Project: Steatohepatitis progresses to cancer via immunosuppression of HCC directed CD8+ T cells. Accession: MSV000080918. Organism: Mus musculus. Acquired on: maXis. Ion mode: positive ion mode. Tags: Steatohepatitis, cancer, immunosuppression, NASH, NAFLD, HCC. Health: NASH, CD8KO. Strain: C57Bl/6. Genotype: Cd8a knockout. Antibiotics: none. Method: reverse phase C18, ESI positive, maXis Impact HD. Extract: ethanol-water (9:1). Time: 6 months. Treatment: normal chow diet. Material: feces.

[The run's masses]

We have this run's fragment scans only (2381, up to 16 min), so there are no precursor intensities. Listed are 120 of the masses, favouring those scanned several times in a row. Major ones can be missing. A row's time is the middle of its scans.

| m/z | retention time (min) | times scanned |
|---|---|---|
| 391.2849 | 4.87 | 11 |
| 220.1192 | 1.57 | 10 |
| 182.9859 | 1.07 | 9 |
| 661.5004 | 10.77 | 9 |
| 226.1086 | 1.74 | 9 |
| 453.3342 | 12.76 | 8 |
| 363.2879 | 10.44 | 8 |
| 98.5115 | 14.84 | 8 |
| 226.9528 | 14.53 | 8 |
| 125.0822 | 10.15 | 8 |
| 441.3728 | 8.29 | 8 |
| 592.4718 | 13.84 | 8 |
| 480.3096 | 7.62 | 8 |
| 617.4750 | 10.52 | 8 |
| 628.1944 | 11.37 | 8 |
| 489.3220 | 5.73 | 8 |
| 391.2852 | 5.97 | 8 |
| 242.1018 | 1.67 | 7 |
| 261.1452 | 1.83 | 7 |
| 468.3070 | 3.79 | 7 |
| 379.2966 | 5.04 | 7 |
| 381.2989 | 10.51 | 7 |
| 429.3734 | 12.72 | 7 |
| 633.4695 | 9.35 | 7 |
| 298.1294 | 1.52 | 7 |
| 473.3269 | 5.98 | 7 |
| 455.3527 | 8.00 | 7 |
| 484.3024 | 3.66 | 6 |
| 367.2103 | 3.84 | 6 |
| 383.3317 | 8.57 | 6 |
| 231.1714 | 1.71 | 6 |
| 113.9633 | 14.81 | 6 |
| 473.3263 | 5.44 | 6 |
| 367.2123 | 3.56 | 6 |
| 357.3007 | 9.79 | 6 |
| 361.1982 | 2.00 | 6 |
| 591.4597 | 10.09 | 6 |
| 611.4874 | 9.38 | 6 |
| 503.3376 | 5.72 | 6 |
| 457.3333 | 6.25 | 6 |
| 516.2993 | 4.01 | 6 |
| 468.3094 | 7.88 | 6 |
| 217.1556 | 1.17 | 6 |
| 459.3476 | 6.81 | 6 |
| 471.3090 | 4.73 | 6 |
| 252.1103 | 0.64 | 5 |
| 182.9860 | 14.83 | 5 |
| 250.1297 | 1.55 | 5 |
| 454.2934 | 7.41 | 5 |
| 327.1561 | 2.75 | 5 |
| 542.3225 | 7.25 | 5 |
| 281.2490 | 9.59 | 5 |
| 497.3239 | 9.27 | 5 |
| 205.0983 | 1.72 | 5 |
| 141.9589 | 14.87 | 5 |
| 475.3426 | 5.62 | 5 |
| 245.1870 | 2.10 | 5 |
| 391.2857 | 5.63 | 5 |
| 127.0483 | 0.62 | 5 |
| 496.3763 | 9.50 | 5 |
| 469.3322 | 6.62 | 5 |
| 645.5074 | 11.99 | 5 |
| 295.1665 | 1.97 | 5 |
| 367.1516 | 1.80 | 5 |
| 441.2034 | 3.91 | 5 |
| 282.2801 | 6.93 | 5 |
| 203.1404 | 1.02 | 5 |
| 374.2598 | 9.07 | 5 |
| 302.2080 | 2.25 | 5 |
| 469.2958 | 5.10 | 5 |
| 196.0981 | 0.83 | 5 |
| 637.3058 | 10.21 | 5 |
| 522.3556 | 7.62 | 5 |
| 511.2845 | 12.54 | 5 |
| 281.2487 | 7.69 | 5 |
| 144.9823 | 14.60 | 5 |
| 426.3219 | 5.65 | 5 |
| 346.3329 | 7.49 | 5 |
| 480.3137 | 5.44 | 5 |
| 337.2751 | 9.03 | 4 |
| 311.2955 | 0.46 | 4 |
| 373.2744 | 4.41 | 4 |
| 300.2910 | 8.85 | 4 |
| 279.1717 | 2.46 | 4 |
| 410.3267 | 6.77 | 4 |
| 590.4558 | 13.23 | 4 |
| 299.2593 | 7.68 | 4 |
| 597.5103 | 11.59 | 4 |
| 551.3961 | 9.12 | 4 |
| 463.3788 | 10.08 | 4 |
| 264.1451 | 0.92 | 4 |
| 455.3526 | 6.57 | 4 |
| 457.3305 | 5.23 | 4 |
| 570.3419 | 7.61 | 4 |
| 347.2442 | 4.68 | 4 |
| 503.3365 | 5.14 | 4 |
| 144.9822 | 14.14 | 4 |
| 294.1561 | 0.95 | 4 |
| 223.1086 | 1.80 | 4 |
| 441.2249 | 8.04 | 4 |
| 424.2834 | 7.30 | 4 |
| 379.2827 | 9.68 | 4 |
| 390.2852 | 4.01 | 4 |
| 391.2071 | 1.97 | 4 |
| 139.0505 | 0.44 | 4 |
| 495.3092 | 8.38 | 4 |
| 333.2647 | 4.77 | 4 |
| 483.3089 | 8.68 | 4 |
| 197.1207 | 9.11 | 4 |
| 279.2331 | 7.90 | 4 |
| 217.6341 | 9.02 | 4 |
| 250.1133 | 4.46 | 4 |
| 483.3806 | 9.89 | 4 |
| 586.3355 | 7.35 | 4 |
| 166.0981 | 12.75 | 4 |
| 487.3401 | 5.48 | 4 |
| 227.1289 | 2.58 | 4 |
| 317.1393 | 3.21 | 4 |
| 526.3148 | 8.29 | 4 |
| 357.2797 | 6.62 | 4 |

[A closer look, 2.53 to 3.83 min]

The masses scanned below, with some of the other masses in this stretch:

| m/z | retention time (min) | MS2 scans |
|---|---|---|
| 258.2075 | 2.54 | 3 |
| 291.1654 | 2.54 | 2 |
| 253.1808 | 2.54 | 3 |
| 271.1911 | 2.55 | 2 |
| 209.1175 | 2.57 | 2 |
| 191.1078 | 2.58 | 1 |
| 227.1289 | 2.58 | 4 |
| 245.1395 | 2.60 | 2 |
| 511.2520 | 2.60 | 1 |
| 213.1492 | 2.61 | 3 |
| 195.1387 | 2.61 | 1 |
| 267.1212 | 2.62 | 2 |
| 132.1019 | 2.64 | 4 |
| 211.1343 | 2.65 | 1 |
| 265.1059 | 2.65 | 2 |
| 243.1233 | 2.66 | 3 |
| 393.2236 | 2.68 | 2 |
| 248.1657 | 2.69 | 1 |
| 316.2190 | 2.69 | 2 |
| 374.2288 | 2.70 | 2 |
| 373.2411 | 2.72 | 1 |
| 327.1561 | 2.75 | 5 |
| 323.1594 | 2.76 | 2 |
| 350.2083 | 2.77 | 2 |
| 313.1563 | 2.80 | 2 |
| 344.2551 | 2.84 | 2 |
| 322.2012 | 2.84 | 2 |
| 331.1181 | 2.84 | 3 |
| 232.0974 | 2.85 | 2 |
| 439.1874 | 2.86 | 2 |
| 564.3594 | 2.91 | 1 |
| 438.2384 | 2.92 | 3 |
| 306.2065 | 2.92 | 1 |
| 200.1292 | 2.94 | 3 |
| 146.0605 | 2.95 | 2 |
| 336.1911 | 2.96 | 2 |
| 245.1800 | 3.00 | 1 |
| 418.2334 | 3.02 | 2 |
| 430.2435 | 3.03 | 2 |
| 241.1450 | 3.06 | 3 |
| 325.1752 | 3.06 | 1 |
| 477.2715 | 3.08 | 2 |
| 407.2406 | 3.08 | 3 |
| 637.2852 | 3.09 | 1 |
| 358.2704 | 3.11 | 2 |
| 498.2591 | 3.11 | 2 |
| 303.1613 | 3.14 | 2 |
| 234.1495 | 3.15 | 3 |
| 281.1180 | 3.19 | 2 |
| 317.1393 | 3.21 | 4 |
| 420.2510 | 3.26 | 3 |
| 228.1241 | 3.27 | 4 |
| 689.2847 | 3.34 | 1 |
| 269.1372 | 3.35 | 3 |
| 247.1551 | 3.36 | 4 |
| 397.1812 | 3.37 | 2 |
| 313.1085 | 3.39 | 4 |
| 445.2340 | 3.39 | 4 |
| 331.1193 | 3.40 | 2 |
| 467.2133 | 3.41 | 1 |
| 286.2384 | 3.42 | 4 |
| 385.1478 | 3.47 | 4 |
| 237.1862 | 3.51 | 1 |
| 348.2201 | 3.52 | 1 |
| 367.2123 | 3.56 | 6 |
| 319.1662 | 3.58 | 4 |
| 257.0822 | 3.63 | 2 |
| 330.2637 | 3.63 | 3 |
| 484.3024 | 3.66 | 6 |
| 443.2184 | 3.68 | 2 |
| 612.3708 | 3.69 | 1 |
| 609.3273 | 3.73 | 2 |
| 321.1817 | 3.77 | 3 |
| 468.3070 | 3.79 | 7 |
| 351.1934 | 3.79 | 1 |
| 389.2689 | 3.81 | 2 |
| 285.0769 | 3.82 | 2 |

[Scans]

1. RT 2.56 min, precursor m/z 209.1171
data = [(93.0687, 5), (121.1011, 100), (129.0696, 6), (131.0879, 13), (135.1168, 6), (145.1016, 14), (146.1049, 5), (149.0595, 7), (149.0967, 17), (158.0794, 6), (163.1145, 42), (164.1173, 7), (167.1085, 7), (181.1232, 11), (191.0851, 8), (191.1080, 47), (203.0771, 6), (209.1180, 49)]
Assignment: Ion formula C12H17O3+; adduct and structure open. Estimated probability 1.00.
Peak formulas, by exact mass:
  m/z 121.1011 C9H13+ loss of C3H4O3
  m/z 129.0696 C10H9+
  m/z 135.1168 C10H15+ loss of C2H2O3
  m/z 145.1016 C11H13+ loss of CH2O2 + H2O
  m/z 149.0595 C9H9O2+ loss of C3H8O
  m/z 149.0967 C10H13O+ loss of C2H4O2
  m/z 181.1232 C11H17O2+ loss of CO
  m/z 191.1080 C12H15O2+ loss of H2O
  m/z 209.1180 precursor

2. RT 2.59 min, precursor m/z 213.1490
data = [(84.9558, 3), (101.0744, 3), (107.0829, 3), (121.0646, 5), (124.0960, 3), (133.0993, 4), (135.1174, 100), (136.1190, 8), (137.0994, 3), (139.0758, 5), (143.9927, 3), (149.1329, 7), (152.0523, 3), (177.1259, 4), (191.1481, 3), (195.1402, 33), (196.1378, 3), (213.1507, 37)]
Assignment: Likely formula C12H20O3 ([M+H]+, ion C12H21O3+). This scan alone may not settle the call. Estimated probability 0.91.
Peak formulas, by exact mass:
  m/z 135.1174 C10H15+ loss of C2H6O3
  m/z 139.0758 C8H11O2+ loss of C4H10O
  m/z 149.1329 C11H17+ loss of CH2O2 + H2O
  m/z 213.1507 precursor
Structure candidates for C12H20O3 [M+H]+, most likely first:
  cucurbic acid, CCC=CCC1C(O)CCC1CC(=O)O: 0.44
  CCC=CCC1CCC(O)C1CC(=O)O: 0.04
  CCCCCC12OC(=O)CC1CCC2O: 0.03
  not listed: 0.49

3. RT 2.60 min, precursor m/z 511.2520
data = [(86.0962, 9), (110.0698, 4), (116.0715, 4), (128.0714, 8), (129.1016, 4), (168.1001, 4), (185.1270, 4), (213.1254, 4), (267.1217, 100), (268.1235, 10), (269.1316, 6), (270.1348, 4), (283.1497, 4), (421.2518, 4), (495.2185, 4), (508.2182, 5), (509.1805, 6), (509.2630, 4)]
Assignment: Ion formula C24H40NaO10+; adduct and structure open. This ion alone may not settle the call. Estimated probability 0.98.

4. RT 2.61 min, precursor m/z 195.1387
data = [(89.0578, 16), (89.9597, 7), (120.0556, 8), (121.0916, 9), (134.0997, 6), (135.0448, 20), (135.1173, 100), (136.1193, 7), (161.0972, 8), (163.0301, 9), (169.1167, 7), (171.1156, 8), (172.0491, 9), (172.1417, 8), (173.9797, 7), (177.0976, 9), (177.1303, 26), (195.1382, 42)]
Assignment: Comes out with scan 2, and together they fit one molecule, C12H20O3, as [M+H]+ there and [M+H-H2O]+ here. So this ion is probably C12H19O2+.
Peak formulas, by exact mass:
  m/z 135.1173 C10H15+ loss of C2H4O2
  m/z 161.0972 C11H13O+
  m/z 195.1382 precursor
Structure candidates for C12H18O2 [M+H]+, most likely first:
  C=C(C)C1CC=C(C)C(OC(C)=O)C1: 0.24
  (4-prop-1-en-2-ylcyclohexen-1-yl)methyl acetate, C=C(C)C1CC=C(COC(C)=O)CC1: 0.04
  not listed: 0.72

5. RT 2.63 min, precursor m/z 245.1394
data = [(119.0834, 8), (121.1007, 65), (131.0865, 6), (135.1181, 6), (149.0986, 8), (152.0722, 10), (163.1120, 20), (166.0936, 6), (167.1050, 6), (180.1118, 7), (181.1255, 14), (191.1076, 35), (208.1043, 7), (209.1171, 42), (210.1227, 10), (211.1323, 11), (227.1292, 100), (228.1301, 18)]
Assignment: Likely formula C12H20O5 ([M+H]+, ion C12H21O5+). Estimated probability 0.94.
Peak formulas, by exact mass:
  m/z 121.1007 C9H13+
  m/z 131.0865 C10H11+
  m/z 163.1120 C11H15O+
  m/z 191.1076 C12H15O2+ loss of 3 H2O
  m/z 209.1171 C12H17O3+ loss of 2 H2O
  m/z 227.1292 C12H19O4+ loss of H2O

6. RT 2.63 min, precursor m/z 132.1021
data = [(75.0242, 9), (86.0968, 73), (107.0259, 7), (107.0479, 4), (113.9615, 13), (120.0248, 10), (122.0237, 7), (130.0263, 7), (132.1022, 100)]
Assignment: Likely formula C6H13NO2 ([M+H]+, ion C6H14NO2+). Estimated probability 0.92. Class: Carboxylic acids and derivatives. This scan alone may not settle the call.
Peak formulas, by exact mass:
  m/z 86.0968 C5H12N+ loss of CH2O2
  m/z 132.1022 precursor
Structure candidates for C6H13NO2 [M+H]+, most likely first:
  Isoleucine, CCC(C)C(N)C(=O)O: 0.17
  Leucine, CC(C)CC(N)C(=O)O: 0.04
  not listed: 0.79

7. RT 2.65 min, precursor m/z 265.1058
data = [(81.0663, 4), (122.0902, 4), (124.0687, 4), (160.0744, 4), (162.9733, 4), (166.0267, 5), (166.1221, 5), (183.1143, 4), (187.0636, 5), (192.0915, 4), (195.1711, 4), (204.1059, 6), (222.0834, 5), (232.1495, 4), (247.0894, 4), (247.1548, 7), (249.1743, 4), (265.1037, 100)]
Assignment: Best ion formula, uncertain: C12H18NaO5+. This ion alone may not settle the call.

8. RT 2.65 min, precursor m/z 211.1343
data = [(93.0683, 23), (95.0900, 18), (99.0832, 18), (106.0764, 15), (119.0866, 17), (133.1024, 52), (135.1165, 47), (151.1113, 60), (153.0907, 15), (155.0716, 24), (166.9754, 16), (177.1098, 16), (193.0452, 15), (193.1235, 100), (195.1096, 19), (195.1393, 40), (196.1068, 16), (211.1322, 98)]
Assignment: Ion formula C12H19O3+; adduct and structure open. This scan alone may not settle the call.

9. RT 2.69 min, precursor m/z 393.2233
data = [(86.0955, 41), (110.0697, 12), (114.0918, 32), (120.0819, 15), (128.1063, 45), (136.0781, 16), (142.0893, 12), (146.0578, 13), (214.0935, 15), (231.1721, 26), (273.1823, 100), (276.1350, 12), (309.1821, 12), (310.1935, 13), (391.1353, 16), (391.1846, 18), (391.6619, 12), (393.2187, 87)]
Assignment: Small ions: 120.0819 C8H10N+, 114.0918 C6H12NO+.

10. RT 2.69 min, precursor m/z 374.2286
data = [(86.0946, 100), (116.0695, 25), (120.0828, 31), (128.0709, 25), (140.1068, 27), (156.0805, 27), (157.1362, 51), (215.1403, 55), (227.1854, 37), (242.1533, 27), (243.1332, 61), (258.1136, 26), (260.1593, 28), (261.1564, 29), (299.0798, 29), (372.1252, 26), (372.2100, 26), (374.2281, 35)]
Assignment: Best ion formula, uncertain: C17H32N3O6+. This scan alone may not settle the call.

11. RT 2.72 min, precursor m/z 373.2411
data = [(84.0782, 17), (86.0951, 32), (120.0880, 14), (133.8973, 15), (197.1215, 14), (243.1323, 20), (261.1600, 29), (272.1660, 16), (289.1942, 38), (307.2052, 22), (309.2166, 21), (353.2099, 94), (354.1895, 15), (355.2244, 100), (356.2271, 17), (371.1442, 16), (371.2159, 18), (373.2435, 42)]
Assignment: Not annotated.

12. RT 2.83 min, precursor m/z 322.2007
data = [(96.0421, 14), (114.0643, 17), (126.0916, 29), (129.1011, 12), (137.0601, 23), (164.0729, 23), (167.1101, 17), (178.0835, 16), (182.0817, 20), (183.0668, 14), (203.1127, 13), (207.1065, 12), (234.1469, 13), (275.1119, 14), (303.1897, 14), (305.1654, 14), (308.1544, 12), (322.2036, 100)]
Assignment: Best ion formula, uncertain: C18H28NO4+. This scan alone may not settle the call.

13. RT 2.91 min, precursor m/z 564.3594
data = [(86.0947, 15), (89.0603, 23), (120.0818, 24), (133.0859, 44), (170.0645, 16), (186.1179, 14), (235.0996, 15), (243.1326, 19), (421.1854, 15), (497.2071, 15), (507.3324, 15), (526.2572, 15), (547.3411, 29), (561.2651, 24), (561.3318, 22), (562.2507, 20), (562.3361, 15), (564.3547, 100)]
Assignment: Small ions: 120.0818 C8H10N+, 89.0603 C4H9O2+. Commonly read as 120.0818 (phenylalanine immonium), 89.0603 (polyethylene glycol unit), though other structures fit.

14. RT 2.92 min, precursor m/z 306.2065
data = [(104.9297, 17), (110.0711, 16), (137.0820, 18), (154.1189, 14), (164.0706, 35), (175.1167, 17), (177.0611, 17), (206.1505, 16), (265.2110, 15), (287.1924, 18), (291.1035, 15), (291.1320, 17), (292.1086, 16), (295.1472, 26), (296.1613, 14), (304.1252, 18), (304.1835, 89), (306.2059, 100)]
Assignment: Best ion formula, uncertain: C18H28NO3+. Some main peaks are unassigned, so the spectrum may be mixed.

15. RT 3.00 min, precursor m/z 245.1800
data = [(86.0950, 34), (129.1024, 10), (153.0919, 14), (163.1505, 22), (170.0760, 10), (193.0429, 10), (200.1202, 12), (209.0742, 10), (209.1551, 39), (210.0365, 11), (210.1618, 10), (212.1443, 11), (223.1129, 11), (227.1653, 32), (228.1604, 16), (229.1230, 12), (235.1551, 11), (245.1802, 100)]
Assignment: Unknown.

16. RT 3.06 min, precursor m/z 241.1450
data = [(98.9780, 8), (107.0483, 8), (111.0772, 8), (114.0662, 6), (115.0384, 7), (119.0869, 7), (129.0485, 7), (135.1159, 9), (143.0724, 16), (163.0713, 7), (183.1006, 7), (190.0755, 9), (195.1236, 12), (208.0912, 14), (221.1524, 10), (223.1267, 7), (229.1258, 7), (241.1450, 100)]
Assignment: Best ion formula, uncertain: C13H21O4+. This scan alone may not settle the call.

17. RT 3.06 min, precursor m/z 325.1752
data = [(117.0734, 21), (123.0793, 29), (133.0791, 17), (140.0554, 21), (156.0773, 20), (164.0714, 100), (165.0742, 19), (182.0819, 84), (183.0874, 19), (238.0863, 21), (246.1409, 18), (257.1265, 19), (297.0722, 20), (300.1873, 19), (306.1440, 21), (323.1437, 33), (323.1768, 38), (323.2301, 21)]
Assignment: Best ion formula, uncertain: C16H25N2O5+. This ion alone may not settle the call.

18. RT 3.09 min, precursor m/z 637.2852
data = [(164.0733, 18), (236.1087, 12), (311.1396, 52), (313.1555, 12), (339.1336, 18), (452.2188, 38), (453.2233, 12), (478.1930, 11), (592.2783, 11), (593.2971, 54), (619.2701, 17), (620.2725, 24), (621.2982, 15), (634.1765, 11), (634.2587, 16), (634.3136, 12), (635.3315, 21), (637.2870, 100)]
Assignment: Likely formula C33H40N4O9 ([M+H]+, ion C33H41N4O9+). This scan alone may not settle the call. Estimated probability 0.83.
Peak formulas, by exact mass:
  m/z 236.1087 C16H14NO+
  m/z 311.1396 C18H19N2O3+
  m/z 313.1555 C18H21N2O3+
  m/z 339.1336 C19H19N2O4+
  m/z 452.2188 C25H30N3O5+
  m/z 478.1930 C23H30N2O9+•
  m/z 593.2971 C32H41N4O7+ loss of CO2
  m/z 637.2870 precursor

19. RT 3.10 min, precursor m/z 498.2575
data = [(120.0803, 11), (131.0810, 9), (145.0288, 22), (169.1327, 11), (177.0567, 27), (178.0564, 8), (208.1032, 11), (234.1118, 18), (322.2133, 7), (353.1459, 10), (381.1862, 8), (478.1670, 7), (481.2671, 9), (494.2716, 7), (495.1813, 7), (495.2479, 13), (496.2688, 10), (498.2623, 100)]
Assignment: Best ion formula, uncertain: C27H36N3O6+. This scan alone may not settle the call.

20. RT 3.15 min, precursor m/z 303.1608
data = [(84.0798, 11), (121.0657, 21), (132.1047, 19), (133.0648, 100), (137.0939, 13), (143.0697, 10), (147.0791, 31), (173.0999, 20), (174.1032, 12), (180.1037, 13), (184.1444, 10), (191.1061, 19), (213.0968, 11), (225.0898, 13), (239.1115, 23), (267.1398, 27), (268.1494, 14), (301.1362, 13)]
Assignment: Losses from the precursor: 2 H2O to 267.1398. Small ions: 121.0657 C8H9O+.

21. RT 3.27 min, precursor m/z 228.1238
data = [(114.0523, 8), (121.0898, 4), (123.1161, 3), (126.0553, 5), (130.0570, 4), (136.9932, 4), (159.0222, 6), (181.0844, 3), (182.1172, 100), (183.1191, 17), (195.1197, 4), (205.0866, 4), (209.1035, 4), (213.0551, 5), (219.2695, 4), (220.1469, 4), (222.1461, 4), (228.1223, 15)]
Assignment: Ion formula C11H18NO4+; adduct and structure open. Estimated probability 0.99. Class: Carboxylic acids and derivatives.
Peak formulas, by exact mass:
  m/z 126.0553 C6H8NO2+
  m/z 182.1172 C10H16NO2+ loss of CH2O2
  m/z 228.1223 precursor

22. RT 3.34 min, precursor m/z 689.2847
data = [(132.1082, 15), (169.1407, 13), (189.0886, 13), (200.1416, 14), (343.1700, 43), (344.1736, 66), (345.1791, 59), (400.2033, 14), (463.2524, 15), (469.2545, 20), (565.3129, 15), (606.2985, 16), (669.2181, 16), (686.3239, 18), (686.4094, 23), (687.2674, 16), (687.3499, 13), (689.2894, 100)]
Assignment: No annotation.

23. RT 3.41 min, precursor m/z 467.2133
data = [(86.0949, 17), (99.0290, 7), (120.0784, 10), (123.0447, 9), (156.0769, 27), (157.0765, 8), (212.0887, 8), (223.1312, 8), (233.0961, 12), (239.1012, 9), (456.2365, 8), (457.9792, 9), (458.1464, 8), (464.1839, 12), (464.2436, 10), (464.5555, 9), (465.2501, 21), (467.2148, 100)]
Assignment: Best ion formula, uncertain: C24H32N2NaO6+. This ion alone may not settle the call.

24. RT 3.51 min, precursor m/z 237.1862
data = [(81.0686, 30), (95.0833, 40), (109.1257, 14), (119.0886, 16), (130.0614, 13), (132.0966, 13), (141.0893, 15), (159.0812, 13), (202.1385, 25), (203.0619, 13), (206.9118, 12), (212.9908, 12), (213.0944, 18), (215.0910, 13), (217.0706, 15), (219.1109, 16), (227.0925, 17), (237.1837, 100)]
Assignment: Ion formula C15H25O2+; adduct and structure open. This scan alone may not settle the call. Some main peaks are unassigned, so the spectrum may be mixed.

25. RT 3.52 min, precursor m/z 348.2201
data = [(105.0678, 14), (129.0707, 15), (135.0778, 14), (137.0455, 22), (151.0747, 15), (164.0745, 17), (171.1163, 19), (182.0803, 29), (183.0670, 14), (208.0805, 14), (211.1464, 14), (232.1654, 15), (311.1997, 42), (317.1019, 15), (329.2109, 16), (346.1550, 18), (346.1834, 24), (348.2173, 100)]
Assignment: Small ions: 171.1163 C13H15+, 129.0707 C10H9+.

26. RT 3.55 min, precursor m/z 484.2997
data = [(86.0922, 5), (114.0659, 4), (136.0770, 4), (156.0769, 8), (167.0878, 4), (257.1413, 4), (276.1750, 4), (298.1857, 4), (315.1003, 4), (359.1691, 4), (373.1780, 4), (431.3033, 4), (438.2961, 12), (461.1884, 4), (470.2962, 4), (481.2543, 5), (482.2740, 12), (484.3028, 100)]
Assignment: Losses from the precursor: CH2O2 to 438.2961. Small ions: 156.0769 C6H10N3O2+, 114.0659 C4H8N3O+.

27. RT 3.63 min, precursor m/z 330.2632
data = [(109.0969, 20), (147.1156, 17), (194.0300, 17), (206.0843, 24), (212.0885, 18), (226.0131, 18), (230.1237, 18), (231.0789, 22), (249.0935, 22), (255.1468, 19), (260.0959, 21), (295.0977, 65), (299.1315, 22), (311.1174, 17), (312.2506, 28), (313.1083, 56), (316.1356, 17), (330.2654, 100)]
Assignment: Best ion formula, uncertain: C18H36NO4+. This scan alone may not settle the call. Some main peaks are unassigned, so the spectrum may be mixed.

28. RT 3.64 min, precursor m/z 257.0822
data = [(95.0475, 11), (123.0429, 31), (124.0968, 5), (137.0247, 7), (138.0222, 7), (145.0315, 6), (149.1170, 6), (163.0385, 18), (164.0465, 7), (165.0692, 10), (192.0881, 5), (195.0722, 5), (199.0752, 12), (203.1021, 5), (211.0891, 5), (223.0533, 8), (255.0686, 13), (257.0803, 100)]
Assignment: Best ion formula, uncertain: C15H13O4+. This scan alone may not settle the call.

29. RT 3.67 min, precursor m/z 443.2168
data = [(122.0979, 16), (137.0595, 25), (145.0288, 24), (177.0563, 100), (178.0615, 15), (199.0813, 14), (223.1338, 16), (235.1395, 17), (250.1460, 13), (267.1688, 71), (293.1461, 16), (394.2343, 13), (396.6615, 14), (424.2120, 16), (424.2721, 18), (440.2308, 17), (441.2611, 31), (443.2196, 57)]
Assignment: Best ion formula, uncertain: C24H31N2O6+.

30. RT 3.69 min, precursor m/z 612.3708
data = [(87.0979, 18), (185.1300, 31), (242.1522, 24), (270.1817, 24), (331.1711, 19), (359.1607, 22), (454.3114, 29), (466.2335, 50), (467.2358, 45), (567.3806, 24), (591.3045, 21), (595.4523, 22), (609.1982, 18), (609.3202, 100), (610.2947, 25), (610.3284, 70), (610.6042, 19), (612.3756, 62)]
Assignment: Unassigned.

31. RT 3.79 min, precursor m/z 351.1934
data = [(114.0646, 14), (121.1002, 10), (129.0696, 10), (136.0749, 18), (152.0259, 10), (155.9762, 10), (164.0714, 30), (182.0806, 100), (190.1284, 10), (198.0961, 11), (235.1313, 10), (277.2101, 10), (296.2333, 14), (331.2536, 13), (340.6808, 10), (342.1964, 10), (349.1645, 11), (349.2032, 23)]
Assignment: Likely formula C18H26N2O5 ([M+H]+, ion C18H27N2O5+). This scan alone may not settle the call. Estimated probability 0.72.
Peak formulas, by exact mass:
  m/z 129.0696 C10H9+
  m/z 164.0714 C9H10NO2+
  m/z 182.0806 C9H12NO3+

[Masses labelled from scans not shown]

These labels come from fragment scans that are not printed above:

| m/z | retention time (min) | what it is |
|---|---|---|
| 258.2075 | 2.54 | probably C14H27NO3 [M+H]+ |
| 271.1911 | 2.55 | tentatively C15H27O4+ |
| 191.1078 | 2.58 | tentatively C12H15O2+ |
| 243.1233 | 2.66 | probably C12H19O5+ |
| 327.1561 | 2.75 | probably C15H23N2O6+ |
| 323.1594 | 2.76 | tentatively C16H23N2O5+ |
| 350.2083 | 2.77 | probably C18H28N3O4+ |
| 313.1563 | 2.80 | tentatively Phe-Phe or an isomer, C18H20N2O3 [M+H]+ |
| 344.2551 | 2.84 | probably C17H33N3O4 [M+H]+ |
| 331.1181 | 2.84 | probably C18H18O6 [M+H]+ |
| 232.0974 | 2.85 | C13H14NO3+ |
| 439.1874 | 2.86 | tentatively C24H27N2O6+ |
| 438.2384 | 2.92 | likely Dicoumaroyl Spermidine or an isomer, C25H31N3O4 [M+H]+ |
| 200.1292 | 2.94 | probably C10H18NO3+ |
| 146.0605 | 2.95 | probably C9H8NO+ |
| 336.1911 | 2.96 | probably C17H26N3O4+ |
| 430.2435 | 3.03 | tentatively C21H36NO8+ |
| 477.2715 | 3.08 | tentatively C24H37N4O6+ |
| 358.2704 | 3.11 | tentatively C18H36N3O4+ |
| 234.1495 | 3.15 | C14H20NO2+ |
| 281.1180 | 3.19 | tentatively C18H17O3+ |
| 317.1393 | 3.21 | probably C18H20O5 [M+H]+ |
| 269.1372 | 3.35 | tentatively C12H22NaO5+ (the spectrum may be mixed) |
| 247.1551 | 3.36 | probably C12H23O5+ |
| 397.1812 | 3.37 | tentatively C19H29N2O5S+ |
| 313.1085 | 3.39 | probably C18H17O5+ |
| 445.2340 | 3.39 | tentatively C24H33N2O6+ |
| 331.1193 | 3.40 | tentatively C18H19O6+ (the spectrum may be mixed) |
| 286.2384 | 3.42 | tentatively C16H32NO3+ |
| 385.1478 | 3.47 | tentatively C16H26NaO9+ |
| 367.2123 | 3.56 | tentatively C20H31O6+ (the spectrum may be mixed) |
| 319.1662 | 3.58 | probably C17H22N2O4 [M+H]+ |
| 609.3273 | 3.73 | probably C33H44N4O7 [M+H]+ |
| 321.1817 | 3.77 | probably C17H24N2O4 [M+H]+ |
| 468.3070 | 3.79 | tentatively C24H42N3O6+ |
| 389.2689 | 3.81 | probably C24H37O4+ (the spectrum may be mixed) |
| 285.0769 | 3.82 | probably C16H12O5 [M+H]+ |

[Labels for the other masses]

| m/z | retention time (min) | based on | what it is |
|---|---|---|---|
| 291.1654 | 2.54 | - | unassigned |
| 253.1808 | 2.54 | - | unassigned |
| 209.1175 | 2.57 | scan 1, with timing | probably [M+H-2H2O]+ of the molecule that gives 245.1395 (C12H20O5) |
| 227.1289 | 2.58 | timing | probably [M+H-H2O]+ of the molecule that gives 245.1395 (C12H20O5) |
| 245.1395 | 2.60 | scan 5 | probably C12H20O5 [M+H]+ |
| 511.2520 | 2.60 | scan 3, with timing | probably [2M+Na]+ of the molecule that gives 245.1395 (C12H20O5) |
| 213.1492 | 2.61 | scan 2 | probably C12H20O3 [M+H]+ |
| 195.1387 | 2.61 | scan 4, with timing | probably [M+H-H2O]+ of the molecule that gives 213.1492 (C12H20O3) |
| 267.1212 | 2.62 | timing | probably [M+Na]+ of the molecule that gives 245.1395 (C12H20O5) |
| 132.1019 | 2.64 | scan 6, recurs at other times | probably C6H13NO2 [M+H]+ (perhaps background, or a peak's tail) |
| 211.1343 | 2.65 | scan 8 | probably C12H19O3+ |
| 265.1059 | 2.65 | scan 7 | tentatively C12H18NaO5+ |
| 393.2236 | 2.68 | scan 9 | unassigned |
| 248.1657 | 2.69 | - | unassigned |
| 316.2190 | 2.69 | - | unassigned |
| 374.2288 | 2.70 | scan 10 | tentatively C17H32N3O6+ |
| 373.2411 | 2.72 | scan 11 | unassigned |
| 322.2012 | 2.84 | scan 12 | tentatively C18H28NO4+ |
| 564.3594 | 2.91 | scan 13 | unassigned |
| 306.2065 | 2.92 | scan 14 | tentatively C18H28NO3+ (the spectrum may be mixed) |
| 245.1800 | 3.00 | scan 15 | unassigned |
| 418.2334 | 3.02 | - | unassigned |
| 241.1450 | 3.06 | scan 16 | tentatively C13H21O4+ |
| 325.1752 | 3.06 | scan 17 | tentatively C16H25N2O5+ |
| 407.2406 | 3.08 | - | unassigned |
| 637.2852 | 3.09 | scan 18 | probably C33H40N4O9 [M+H]+ |
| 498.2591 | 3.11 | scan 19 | tentatively C27H36N3O6+ |
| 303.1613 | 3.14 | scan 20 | unassigned |
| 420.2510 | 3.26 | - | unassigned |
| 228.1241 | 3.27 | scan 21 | C11H18NO4+ |
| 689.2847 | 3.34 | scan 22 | unassigned |
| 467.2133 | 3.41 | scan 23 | tentatively C24H32N2NaO6+ |
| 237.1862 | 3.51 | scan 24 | probably C15H25O2+ (the spectrum may be mixed) |
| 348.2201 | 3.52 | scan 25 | unassigned |
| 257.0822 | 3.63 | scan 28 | tentatively C15H13O4+ |
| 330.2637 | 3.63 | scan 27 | tentatively C18H36NO4+ (the spectrum may be mixed) |
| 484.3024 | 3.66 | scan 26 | unassigned |
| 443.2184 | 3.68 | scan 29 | tentatively C24H31N2O6+ |
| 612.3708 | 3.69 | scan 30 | unassigned |
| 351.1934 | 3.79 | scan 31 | probably C18H26N2O5 [M+H]+ |

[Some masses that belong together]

- At 2.60 min, 5 masses probably come from one molecule, C12H20O5: 245.1395 [M+H]+, 267.1212 [M+Na]+, 227.1289 [M+H-H2O]+, 209.1175 [M+H-2H2O]+ and 511.2520 [2M+Na]+.
- At 2.61 min, 2 masses probably come from one molecule, C12H20O3: 213.1492 [M+H]+ and 195.1387 [M+H-H2O]+.